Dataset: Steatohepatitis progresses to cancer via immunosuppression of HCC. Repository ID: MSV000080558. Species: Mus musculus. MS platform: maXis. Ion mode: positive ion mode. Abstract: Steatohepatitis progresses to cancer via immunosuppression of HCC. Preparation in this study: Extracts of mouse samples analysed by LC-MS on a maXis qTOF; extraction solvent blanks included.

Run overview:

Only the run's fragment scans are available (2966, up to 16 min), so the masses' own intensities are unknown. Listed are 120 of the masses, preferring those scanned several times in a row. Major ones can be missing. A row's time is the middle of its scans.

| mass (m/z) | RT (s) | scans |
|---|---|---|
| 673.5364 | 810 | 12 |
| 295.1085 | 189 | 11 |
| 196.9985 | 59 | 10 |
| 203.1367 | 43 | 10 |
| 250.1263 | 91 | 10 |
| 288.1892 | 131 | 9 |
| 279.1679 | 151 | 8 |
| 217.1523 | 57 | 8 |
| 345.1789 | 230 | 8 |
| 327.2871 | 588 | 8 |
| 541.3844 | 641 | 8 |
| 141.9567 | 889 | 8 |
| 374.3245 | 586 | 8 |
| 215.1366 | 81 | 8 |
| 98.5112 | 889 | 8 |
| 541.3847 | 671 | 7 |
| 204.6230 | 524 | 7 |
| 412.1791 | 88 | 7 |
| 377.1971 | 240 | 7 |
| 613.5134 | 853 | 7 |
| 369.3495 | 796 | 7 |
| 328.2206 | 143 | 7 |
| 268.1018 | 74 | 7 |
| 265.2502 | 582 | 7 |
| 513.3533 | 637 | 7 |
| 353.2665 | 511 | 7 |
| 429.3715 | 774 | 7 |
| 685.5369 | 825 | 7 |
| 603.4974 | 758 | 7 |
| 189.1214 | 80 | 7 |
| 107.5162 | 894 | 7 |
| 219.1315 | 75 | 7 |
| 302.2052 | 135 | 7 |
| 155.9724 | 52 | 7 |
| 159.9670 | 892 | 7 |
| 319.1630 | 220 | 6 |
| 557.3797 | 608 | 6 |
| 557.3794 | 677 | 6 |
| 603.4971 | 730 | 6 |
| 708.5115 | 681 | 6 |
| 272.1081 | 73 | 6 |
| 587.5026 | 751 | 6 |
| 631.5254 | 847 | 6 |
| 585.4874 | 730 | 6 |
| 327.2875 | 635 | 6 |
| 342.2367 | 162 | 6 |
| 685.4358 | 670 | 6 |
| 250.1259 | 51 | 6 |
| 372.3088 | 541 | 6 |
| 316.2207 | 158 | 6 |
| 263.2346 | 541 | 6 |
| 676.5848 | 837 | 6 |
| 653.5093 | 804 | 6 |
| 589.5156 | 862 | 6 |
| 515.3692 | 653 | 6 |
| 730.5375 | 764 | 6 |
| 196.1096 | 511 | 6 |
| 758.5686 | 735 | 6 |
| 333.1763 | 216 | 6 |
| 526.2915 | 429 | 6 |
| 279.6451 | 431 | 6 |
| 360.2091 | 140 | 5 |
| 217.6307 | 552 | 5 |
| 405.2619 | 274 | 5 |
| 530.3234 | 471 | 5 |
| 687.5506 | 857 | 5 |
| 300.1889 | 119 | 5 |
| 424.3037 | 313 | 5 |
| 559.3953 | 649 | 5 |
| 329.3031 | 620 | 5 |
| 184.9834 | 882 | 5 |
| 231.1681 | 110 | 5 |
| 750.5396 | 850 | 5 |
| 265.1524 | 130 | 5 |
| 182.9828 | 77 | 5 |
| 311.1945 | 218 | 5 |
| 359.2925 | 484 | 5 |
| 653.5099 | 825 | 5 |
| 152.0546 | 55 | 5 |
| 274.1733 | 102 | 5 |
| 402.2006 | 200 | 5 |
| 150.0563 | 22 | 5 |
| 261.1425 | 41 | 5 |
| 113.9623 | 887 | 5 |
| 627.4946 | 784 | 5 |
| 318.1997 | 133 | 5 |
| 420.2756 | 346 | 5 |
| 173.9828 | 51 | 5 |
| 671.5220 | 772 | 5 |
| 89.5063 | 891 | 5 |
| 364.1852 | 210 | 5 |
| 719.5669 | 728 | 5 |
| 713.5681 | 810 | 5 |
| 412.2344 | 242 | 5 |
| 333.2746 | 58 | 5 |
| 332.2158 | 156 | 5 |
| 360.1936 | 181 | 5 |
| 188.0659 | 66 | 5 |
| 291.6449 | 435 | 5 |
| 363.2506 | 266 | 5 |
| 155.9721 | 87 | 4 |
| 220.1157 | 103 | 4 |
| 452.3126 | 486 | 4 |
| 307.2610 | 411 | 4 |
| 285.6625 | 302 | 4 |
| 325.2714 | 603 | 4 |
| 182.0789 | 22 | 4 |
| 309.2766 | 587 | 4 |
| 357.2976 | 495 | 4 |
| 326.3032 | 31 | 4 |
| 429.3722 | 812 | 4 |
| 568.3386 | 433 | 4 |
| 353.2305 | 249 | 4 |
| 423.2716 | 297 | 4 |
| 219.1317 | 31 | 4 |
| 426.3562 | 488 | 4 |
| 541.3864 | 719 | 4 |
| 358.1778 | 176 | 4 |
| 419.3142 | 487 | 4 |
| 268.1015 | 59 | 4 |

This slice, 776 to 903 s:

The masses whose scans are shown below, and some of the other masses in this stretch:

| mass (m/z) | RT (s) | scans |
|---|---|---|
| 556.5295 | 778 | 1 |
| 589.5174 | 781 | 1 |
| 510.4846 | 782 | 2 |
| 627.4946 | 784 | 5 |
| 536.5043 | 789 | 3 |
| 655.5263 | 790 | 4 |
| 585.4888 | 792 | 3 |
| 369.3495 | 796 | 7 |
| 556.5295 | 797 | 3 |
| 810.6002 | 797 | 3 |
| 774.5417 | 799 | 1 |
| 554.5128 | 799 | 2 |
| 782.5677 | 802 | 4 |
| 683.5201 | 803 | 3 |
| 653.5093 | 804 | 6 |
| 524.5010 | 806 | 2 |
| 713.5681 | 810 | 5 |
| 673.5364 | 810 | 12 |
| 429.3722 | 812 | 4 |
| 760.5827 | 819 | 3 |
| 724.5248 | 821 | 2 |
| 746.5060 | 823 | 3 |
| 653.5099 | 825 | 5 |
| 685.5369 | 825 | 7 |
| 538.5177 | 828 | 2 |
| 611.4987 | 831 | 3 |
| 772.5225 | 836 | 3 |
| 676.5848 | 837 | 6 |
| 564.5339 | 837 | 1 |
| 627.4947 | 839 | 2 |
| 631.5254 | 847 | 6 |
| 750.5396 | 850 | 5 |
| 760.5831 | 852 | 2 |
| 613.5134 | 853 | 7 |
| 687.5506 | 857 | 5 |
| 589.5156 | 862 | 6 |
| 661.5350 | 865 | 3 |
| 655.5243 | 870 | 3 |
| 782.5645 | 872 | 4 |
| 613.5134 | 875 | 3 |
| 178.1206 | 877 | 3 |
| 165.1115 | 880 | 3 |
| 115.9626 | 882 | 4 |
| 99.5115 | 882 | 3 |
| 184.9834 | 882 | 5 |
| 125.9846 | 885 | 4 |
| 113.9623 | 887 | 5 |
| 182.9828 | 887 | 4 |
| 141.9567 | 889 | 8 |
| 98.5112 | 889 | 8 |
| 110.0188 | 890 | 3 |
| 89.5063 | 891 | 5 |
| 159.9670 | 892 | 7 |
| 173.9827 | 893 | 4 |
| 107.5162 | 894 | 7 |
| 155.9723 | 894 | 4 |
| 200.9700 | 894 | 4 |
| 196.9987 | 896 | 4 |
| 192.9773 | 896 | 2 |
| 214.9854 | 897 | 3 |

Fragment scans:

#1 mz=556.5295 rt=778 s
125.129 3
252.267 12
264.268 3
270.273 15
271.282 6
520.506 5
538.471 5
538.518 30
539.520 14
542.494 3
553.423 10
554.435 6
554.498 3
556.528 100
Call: A weak lead: Cer 34:0;O3, C34H69NO4, [M+H]+. Estimated probability 0.62.
Annotated peaks: 556.528 C34H70NO4+ (precursor); 538.518 C34H68NO3+; 520.506 C34H66NO2+; 264.268 C18H34N+; 252.267 C17H34N+

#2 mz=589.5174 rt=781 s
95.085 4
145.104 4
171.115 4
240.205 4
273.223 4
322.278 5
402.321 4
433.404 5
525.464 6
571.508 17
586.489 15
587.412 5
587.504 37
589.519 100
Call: Small ions: 95.085 C7H11+.

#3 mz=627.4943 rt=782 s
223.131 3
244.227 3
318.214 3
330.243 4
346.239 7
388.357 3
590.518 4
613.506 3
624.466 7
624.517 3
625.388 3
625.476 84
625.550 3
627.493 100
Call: Best ion formula, uncertain: C40H67O5+. This scan alone may not settle the call.

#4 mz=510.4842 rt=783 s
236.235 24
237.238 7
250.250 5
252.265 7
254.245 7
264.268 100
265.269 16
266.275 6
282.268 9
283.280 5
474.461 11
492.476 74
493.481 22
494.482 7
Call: A weak lead: Cer 32:1;O2, C32H63NO3, [M+H]+. Estimated probability 0.55.
Annotated peaks: 492.476 C32H62NO2+; 474.461 C32H60NO+; 264.268 C18H34N+; 254.245 C16H32NO+; 252.265 C17H34N+; 250.250 C17H32N+; 236.235 C16H30N+

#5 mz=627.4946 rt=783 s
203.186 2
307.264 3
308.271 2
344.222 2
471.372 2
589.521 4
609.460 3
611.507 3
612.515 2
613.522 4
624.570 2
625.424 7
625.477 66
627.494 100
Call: Best ion formula, uncertain: C40H67O5+. This scan alone may not settle the call.

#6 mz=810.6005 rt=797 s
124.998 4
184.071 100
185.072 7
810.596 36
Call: PC 38:4, C46H84NO8P, [M+H]+; phosphatidylcholine by its class-specific fragments.
Annotated peaks: 810.596 C46H85NO8P+ (precursor); 184.071 C5H15NO4P+

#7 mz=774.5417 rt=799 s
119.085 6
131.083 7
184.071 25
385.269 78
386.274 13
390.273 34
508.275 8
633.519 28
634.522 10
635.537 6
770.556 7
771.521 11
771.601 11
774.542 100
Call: Composition C45H77NO7P+; not identified further. Estimated probability 0.97. Likely class: Glycerophospholipids.
Annotated peaks: 774.542 C45H77NO7P+ (precursor); 635.537 C43H71O3+; 633.519 C43H69O3+; 508.275 C27H43NO6P+; 184.071 C5H15NO4P+; 131.083 C10H11+; 119.085 C9H11+

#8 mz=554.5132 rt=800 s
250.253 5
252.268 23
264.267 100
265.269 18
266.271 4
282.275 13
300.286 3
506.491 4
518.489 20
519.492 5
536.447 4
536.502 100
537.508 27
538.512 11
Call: Likely formula C34H67NO4 ([M+H]+, ion C34H68NO4+). Estimated probability 0.98.
Annotated peaks: 536.502 C34H66NO3+; 518.489 C34H64NO2+; 506.491 C33H64NO2+; 282.275 C18H36NO+; 264.267 C18H34N+; 252.268 C17H34N+

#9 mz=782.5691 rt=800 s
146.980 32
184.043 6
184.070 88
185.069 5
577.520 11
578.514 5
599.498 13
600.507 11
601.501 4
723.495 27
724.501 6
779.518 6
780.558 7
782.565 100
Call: Composition C42H82NNaO8P+; not identified further. Estimated probability 0.97. Likely class: Glycerophospholipids.
Annotated peaks: 782.565 C42H82NNaO8P+ (precursor); 146.980 C2H5NaO4P+

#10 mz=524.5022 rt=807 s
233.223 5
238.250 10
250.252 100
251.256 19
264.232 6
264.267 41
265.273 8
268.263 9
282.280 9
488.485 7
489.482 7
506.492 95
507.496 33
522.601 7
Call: Likely formula C33H65NO3 ([M+H]+, ion C33H66NO3+). Estimated probability 0.98. Likely class: Sphingolipids.
Annotated peaks: 506.492 C33H64NO2+; 268.263 C17H34NO+; 264.267 C18H34N+; 264.232 C17H30NO+; 250.252 C17H32N+; 238.250 C16H32N+; 233.223 C17H29+

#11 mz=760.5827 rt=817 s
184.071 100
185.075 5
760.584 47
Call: Lipid: PC 34:1 (C42H82NO8P, [M+H]+).
Annotated peaks: 760.584 C42H83NO8P+ (precursor); 184.071 C5H15NO4P+

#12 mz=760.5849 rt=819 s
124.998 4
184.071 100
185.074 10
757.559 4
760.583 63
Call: [M+H]+ of PC 34:1, C42H82NO8P (rule-based lipid annotation).
Annotated peaks: 760.583 C42H83NO8P+ (precursor); 184.071 C5H15NO4P+; 124.998 C2H6O4P+

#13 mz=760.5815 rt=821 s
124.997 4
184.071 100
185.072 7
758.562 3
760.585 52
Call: PC 34:1, C42H82NO8P, [M+H]+; phosphatidylcholine by its class-specific fragments.
Annotated peaks: 760.585 C42H83NO8P+ (precursor); 184.071 C5H15NO4P+; 124.997 C2H6O4P+

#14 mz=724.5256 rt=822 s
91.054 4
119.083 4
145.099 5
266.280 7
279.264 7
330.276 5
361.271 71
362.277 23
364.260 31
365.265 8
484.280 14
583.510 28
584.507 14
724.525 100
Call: Likely formula C41H74NO7P ([M+H]+, ion C41H75NO7P+). Estimated probability 0.97. Likely class: Glycerophospholipids.
Annotated peaks: 724.525 C41H75NO7P+ (precursor); 584.507 C35H71NO3P+; 484.280 C25H43NO6P+; 361.271 C23H37O3+; 330.276 C22H36NO+; 279.264 C19H35O+; 266.280 C18H36N+; 145.099 C11H13+; 91.054 C7H7+

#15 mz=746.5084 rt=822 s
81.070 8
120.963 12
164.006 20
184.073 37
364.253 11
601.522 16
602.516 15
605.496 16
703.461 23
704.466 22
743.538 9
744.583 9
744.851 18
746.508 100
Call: Appears at about the same time as scan 14, and together they fit one molecule, C41H74NO7P, as [M+H]+ there and [M+Na]+ here. The ion is then C41H74NNaO7P+.
Annotated peaks: 746.508 C41H74NNaO7P+ (precursor); 703.461 C39H69NaO7P+; 164.006 C2H8NNaO4P+; 81.070 C6H9+

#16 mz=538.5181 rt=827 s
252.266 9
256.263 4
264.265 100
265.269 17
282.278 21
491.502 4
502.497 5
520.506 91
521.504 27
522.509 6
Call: Level 3: Cer 18:1;O2/16:0 | C34H67NO3 | [M+H]+.
Annotated peaks: 520.506 C34H66NO2+; 502.497 C34H64NO+; 282.278 C18H36NO+; 264.265 C18H34N+; 256.263 C16H34NO+; 252.266 C17H34N+

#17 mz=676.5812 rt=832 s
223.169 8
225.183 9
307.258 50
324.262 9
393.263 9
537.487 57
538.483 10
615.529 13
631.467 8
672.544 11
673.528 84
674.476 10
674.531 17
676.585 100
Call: Unknown.

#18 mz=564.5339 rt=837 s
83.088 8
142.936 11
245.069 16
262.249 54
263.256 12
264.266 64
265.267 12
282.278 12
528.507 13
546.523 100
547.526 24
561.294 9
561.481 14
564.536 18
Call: Lipid: Cer 36:2;O2 (C36H69NO3, [M+H]+). Only the total of carbons and double bonds is known.
Annotated peaks: 564.536 C36H70NO3+ (precursor); 546.523 C36H68NO2+; 528.507 C36H66NO+; 282.278 C18H36NO+; 264.266 C18H34N+; 262.249 C18H32N+

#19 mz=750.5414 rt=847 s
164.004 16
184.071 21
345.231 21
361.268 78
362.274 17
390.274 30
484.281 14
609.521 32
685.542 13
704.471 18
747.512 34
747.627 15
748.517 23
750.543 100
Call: Composition C43H77NO7P+; not identified further. Estimated probability 0.99.
Annotated peaks: 750.543 C43H77NO7P+ (precursor); 609.521 C41H69O3+; 484.281 C25H43NO6P+; 361.268 C23H37O3+; 184.071 C5H15NO4P+

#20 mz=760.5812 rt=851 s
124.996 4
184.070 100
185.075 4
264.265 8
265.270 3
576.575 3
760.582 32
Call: phosphatidylcholine; PC 34:1; C42H82NO8P; [M+H]+. Only the total of carbons and double bonds is known.
Annotated peaks: 760.582 C42H83NO8P+ (precursor); 264.265 C18H34N+; 184.070 C5H15NO4P+

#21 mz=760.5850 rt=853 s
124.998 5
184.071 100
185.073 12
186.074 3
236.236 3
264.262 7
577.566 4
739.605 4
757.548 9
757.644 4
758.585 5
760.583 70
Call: Fragments are those of a phosphatidylcholine. Mass fits PC 34:1, C42H82NO8P, as [M+H]+.
Annotated peaks: 760.583 C42H83NO8P+ (precursor); 184.071 C5H15NO4P+; 124.998 C2H6O4P+

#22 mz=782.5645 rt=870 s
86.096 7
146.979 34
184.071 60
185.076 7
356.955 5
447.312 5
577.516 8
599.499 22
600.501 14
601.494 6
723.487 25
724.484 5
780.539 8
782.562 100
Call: Composition C42H82NNaO8P+; not identified further. Estimated probability 0.97. Likely class: Glycerophospholipids.
Annotated peaks: 782.562 C42H82NNaO8P+ (precursor); 724.484 C38H72NNaO8P+; 723.487 C39H73NaO8P+; 86.096 C5H12N+

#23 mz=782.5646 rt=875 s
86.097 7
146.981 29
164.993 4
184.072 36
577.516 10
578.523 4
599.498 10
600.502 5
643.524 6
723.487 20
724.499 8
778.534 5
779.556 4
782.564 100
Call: Composition C42H82NNaO8P+; not identified further. Estimated probability 0.97. Likely class: Glycerophospholipids.
Annotated peaks: 782.564 C42H82NNaO8P+ (precursor); 723.487 C39H73NaO8P+; 146.981 C2H5NaO4P+; 86.097 C5H12N+

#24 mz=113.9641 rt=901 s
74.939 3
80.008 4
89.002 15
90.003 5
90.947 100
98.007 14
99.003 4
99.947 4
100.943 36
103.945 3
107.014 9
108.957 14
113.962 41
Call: Likely iron adduct ion: FeC2H4NO+. Estimated probability 0.96.

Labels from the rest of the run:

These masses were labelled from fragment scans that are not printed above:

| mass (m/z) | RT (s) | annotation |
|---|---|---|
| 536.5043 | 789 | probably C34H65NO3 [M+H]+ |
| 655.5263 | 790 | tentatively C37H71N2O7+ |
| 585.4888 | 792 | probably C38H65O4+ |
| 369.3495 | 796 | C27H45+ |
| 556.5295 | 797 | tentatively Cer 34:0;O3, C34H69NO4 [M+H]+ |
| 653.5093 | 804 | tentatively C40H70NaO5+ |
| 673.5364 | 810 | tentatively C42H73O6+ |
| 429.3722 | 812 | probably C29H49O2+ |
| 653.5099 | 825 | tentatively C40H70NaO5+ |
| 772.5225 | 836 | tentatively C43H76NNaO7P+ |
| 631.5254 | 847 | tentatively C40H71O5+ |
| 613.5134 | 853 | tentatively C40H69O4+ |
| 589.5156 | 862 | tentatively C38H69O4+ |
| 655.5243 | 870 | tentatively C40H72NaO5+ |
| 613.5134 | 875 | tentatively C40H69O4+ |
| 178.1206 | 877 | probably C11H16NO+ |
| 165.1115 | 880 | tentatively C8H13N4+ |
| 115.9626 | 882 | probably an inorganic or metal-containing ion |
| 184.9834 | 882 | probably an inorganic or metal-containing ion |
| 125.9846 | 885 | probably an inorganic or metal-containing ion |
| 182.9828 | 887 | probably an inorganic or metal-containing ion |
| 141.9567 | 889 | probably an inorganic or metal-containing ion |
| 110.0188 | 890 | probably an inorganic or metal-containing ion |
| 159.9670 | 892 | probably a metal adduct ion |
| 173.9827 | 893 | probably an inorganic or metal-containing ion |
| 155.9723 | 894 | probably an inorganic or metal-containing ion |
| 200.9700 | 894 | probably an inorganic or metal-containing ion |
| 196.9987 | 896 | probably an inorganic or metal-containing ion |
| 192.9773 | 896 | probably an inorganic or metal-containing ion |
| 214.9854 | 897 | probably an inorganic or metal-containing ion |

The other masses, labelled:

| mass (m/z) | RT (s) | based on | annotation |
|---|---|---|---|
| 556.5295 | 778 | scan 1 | tentatively Cer 34:0;O3, C34H69NO4 [M+H]+ |
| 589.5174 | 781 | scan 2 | unlabelled |
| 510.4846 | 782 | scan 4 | tentatively Cer 32:1;O2, C32H63NO3 [M+H]+ |
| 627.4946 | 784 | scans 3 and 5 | tentatively C40H67O5+ |
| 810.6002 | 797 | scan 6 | PC 38:4, C46H84NO8P [M+H]+ |
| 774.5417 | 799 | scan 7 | C45H77NO7P+ |
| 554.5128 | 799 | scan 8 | probably C34H67NO4 [M+H]+ |
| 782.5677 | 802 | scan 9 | C42H82NNaO8P+ |
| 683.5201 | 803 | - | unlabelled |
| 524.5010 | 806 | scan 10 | probably C33H65NO3 [M+H]+ |
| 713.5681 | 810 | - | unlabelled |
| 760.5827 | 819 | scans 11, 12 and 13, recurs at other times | PC 34:1, C42H82NO8P [M+H]+ (perhaps background, or a peak's tail) |
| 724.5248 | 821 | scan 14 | probably C41H74NO7P [M+H]+ |
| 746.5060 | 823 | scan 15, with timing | probably [M+Na]+ of the molecule that gives 724.5248 (C41H74NO7P) |
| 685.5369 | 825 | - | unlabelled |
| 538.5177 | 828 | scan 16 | Cer 18:1;O2/16:0, C34H67NO3 [M+H]+ |
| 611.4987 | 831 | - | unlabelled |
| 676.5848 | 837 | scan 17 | unlabelled |
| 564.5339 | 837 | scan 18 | Cer 36:2;O2, C36H69NO3 [M+H]+ |
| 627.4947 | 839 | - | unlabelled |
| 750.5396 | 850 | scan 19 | C43H77NO7P+ |
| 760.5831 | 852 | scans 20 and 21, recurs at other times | PC 34:1, C42H82NO8P [M+H]+ (perhaps background, or a peak's tail) |
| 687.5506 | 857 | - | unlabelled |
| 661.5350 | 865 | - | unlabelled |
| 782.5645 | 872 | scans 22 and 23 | C42H82NNaO8P+ |
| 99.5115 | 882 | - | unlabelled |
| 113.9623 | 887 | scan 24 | probably an iron adduct ion |
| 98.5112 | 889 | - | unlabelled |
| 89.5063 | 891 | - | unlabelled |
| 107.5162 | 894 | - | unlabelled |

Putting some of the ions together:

- At 821 s, 2 masses probably come from one molecule, C41H74NO7P: 724.5248 [M+H]+ and 746.5060 [M+Na]+.